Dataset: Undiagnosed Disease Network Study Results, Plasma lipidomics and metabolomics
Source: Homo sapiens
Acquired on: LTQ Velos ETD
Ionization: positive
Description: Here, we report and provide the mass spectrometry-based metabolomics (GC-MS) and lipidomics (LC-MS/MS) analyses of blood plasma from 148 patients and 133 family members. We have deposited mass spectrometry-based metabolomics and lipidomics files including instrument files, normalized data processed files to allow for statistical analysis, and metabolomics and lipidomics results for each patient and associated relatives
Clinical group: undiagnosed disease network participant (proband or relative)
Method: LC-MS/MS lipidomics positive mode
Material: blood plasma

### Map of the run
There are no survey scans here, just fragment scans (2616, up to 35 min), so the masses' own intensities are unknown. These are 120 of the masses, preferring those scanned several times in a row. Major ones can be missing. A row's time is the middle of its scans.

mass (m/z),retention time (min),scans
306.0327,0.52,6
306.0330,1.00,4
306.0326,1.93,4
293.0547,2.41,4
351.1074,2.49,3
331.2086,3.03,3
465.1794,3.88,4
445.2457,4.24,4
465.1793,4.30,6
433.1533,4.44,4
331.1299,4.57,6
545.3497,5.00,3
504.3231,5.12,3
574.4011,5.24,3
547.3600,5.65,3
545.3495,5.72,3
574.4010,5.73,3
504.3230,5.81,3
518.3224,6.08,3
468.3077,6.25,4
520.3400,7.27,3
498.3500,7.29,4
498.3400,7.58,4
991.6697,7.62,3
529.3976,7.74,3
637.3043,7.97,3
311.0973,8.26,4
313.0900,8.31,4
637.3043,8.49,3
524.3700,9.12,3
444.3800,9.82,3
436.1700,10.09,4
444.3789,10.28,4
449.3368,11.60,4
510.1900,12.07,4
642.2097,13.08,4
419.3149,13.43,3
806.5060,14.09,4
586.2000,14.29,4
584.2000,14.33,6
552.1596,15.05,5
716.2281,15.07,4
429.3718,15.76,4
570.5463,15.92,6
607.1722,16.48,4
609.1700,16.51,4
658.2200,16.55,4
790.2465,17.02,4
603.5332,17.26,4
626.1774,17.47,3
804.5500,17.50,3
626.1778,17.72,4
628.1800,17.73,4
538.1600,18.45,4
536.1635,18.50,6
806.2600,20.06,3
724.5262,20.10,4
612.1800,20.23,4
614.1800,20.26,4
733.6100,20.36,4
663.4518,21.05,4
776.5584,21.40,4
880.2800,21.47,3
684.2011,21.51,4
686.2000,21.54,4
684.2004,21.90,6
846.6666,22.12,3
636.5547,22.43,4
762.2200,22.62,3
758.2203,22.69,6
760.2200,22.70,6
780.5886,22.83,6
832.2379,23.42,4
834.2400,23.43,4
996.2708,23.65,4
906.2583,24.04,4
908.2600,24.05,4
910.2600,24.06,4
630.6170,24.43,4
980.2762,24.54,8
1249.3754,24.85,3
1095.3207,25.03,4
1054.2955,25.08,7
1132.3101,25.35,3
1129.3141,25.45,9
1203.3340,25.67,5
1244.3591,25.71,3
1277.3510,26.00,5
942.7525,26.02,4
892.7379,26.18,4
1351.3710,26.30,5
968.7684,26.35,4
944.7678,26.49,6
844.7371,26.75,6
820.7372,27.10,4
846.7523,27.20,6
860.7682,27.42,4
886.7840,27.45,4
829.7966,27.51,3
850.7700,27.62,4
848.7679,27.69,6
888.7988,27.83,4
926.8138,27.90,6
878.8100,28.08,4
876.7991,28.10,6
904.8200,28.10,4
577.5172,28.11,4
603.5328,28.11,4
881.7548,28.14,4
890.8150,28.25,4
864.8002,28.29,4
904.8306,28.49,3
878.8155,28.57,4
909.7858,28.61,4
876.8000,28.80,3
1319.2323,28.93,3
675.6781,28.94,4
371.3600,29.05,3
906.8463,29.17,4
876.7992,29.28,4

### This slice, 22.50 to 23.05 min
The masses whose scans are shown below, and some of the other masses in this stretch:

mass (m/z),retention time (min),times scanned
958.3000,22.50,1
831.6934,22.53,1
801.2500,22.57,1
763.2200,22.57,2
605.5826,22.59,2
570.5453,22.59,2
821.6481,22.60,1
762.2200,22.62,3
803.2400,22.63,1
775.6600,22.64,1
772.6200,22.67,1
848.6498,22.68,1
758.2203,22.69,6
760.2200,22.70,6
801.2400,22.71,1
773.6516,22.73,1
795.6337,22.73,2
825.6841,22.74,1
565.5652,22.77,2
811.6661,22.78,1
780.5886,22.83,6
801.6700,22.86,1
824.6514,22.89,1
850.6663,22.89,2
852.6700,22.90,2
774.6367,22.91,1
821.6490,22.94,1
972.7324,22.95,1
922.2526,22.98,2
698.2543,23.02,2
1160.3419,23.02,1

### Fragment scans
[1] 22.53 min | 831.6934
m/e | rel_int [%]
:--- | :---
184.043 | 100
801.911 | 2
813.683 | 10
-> Best ion formula, uncertain: C47H96N2O7P+. This ion alone may not settle the call. Confidence 0.75.
Peak assignments: 813.683 = C47H94N2O6P+

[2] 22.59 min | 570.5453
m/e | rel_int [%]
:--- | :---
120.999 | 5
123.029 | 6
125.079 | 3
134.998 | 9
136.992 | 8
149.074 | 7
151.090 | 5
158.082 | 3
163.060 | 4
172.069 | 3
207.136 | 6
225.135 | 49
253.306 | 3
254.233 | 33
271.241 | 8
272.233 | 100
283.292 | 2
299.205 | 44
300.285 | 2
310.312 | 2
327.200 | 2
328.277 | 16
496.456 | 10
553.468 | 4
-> Best ion formula, uncertain: C35H72NO4+.

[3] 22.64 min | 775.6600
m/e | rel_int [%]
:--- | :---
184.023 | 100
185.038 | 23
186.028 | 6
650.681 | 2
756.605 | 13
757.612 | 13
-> Best ion formula, uncertain: C44H90N2O6P+. What was isolated is the M+2 isotope of that ion.

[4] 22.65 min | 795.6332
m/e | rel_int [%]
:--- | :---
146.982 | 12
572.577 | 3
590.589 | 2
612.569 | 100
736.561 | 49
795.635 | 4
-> C44H89N2NaO6P+; most likely C44H89N2O6P as [M+Na]+. No structure assigned. Confidence 0.76.
Peak assignments: 146.982 = C2H5NaO4P+; 736.561 = C41H80NNaO6P+; 795.635 = C44H89N2NaO6P+ (precursor)

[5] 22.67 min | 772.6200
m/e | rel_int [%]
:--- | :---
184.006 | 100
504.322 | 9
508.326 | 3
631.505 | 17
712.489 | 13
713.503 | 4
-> Best ion formula, uncertain: C44H87NO7P+.

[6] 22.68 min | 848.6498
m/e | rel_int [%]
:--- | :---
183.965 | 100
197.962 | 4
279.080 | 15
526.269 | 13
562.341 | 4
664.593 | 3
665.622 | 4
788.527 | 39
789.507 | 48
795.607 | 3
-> Best ion formula, uncertain: C50H91NO7P+. This scan alone may not settle the call.

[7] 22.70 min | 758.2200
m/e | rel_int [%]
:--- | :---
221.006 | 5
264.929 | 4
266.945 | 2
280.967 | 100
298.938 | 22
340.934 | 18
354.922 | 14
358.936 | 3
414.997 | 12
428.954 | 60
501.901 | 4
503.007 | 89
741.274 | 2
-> Reads as siloxane background ion. This scan alone may not settle the call. Confidence 0.93.

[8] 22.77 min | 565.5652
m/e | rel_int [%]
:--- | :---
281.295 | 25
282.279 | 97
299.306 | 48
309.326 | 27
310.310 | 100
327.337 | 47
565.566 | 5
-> Likely N-[2-(hexadecanoylamino)ethyl]octadecanamide, CCCCCCCCCCCCCCCCCC(=O)NCCNC(=O)CCCCCCCCCCCCCCC or a close isomer (C36H72N2O2, [M+H]+). Confidence 0.73. Likely class: Fatty Acyls.
Peak assignments: 281.295 = C18H37N2+; 282.279 = C18H36NO+; 299.306 = C18H39N2O+; 309.326 = C20H41N2+; 310.310 = C20H40NO+; 327.337 = C20H43N2O+; 565.566 = C36H73N2O2+ (precursor)

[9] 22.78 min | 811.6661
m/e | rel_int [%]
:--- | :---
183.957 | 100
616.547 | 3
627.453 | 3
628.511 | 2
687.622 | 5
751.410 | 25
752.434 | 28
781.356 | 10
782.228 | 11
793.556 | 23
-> Best ion formula, uncertain: C47H92N2O6P+. This scan alone may not settle the call.

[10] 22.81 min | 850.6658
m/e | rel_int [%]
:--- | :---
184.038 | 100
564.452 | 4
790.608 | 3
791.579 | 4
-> C50H93NO7P+; most likely C50H92NO7P as [M+H]+. No structure assigned. This scan alone may not settle the call. Confidence 0.74.
Peak assignments: 184.038 = C4H11NO5P+

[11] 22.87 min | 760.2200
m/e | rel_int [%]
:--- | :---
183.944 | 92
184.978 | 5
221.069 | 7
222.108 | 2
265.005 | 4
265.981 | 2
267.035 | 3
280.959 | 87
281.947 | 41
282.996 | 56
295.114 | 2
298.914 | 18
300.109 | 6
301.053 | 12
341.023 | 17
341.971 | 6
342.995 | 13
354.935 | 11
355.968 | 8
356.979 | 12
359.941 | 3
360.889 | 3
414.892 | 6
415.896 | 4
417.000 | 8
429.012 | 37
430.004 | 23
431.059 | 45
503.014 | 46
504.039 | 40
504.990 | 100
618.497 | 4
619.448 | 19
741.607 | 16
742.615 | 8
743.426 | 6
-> Reads as siloxane background ion. This scan alone may not settle the call. Confidence 0.93.

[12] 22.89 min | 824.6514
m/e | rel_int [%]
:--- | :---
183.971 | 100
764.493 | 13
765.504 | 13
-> Best ion formula, uncertain: C48H91NO7P+. This scan alone may not settle the call. Much of the strong signal is not assigned to this ion.

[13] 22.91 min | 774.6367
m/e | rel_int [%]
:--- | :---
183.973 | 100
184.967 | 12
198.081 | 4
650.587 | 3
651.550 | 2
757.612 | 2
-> Best ion formula, uncertain: C44H89NO7P+. This scan alone may not settle the call. Much of the strong signal is not assigned to this ion.

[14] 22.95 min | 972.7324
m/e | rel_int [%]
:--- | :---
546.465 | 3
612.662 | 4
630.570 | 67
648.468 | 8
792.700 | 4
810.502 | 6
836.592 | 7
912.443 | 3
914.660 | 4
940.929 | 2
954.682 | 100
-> Best ion formula, uncertain: C54H102NO13+. This scan alone may not settle the call. Much of the strong signal is not assigned to this ion.

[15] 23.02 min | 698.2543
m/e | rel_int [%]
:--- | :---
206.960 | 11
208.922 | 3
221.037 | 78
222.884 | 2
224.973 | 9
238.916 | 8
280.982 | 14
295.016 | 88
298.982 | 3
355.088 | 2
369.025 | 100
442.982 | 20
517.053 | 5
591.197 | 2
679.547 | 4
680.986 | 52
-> Reads as siloxane background ion. This scan alone may not settle the call. Confidence 0.93.

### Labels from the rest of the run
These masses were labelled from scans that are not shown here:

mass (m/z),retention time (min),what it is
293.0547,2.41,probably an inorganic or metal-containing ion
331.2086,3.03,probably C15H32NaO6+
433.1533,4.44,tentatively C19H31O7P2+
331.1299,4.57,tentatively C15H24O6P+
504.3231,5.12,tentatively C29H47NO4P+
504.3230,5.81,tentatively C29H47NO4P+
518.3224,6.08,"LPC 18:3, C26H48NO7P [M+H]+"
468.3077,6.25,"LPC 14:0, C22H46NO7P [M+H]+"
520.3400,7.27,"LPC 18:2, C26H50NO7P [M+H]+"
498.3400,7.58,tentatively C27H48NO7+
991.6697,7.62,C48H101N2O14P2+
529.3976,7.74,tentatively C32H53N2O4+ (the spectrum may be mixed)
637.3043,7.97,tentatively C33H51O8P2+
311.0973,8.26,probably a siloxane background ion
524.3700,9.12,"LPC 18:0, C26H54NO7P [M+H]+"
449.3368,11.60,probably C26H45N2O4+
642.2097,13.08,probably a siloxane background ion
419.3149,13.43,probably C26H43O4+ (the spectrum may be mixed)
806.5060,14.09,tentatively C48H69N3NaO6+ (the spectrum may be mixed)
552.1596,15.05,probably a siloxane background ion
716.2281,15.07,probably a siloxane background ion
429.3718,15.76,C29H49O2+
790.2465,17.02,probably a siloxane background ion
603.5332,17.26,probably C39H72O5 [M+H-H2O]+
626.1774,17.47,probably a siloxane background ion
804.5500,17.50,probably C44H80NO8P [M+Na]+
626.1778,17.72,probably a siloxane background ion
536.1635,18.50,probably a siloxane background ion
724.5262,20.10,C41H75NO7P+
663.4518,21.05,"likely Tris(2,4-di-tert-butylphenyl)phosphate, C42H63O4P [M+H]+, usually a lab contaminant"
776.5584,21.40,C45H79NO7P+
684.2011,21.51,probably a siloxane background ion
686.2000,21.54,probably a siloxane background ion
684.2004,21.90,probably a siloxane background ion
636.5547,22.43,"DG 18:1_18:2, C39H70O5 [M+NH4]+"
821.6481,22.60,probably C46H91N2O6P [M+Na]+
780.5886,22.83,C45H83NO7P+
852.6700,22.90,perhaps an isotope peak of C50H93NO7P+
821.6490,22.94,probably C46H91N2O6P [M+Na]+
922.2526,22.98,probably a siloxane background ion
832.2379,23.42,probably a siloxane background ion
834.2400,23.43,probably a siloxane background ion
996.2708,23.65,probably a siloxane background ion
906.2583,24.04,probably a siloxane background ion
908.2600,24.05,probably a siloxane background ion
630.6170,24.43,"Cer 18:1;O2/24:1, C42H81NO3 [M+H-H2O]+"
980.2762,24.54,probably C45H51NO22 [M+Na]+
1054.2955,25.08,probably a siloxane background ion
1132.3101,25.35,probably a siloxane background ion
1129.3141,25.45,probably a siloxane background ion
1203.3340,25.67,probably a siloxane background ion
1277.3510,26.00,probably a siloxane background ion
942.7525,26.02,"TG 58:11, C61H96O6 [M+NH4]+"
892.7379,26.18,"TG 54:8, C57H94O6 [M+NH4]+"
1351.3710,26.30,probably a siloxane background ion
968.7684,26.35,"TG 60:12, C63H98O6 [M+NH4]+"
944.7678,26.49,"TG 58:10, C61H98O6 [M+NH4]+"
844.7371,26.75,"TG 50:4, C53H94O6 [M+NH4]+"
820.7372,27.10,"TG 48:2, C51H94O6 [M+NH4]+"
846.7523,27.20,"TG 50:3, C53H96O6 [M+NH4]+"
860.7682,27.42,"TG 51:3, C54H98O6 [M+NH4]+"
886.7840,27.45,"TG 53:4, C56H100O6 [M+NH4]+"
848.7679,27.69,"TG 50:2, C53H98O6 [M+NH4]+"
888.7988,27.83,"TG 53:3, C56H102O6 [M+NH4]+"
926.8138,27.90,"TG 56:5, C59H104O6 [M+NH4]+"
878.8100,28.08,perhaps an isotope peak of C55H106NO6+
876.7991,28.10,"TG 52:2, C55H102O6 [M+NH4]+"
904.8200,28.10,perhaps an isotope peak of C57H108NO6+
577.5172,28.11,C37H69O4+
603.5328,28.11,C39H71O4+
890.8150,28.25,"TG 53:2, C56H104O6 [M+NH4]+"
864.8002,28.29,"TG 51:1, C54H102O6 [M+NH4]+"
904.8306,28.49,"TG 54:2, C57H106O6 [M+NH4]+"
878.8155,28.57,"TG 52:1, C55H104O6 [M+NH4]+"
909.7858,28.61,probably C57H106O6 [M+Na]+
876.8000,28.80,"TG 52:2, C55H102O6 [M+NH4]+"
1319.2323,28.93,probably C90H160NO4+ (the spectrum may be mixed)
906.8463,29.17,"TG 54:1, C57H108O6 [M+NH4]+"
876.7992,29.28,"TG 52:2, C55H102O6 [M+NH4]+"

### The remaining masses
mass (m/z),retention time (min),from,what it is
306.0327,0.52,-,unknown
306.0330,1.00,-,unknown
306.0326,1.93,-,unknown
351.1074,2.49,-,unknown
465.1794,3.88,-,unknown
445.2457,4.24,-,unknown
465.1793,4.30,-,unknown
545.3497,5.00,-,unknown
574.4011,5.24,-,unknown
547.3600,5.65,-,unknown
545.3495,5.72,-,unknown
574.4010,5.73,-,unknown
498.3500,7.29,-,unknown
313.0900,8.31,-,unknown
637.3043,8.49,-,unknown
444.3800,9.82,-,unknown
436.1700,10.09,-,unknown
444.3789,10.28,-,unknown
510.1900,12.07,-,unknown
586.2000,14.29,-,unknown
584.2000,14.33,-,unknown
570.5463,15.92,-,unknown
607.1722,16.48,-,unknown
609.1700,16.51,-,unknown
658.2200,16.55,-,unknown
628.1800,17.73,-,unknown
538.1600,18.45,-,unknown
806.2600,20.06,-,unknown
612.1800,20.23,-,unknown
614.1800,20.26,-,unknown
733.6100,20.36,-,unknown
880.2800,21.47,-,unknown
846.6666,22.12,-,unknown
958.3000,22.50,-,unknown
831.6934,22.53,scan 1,tentatively C47H96N2O7P+
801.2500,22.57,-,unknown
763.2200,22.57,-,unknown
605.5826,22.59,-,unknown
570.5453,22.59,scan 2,tentatively C35H72NO4+
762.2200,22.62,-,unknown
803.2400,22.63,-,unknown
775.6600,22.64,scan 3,perhaps an isotope peak of C44H90N2O6P+
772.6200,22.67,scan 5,tentatively C44H87NO7P+
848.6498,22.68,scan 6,tentatively C50H91NO7P+
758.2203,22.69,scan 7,probably a siloxane background ion
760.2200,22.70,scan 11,probably a siloxane background ion
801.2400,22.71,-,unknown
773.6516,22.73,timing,probably [M+H]+ of the molecule that gives 795.6337 (C44H89N2O6P)
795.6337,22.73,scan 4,probably C44H89N2O6P [M+Na]+
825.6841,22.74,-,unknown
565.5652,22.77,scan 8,"likely N-[2-(hexadecanoylamino)ethyl]octadecanamide or an isomer, C36H72N2O2 [M+H]+, usually a lab contaminant"
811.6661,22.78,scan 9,tentatively C47H92N2O6P+
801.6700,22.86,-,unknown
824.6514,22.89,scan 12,tentatively C48H91NO7P+ (the spectrum may be mixed)
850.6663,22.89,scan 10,probably C50H92NO7P [M+H]+
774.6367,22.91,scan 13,tentatively C44H89NO7P+ (the spectrum may be mixed)
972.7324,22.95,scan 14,tentatively C54H102NO13+ (the spectrum may be mixed)
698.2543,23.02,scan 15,probably a siloxane background ion
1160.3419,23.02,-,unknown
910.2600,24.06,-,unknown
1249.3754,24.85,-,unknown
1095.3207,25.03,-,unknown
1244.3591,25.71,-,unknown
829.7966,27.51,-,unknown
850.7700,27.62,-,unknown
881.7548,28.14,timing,probably [M+Na]+ of the molecule that gives 876.7991 (TG 52:2)
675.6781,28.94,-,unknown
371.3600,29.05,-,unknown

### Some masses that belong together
- At 22.73 min, 2 masses probably come from one molecule, C44H89N2O6P: 795.6337 [M+Na]+ and 773.6516 [M+H]+.
- At 28.10 min, 2 masses probably come from one molecule, TG 52:2 (C55H102O6): 876.7991 [M+NH4]+ and 881.7548 [M+Na]+.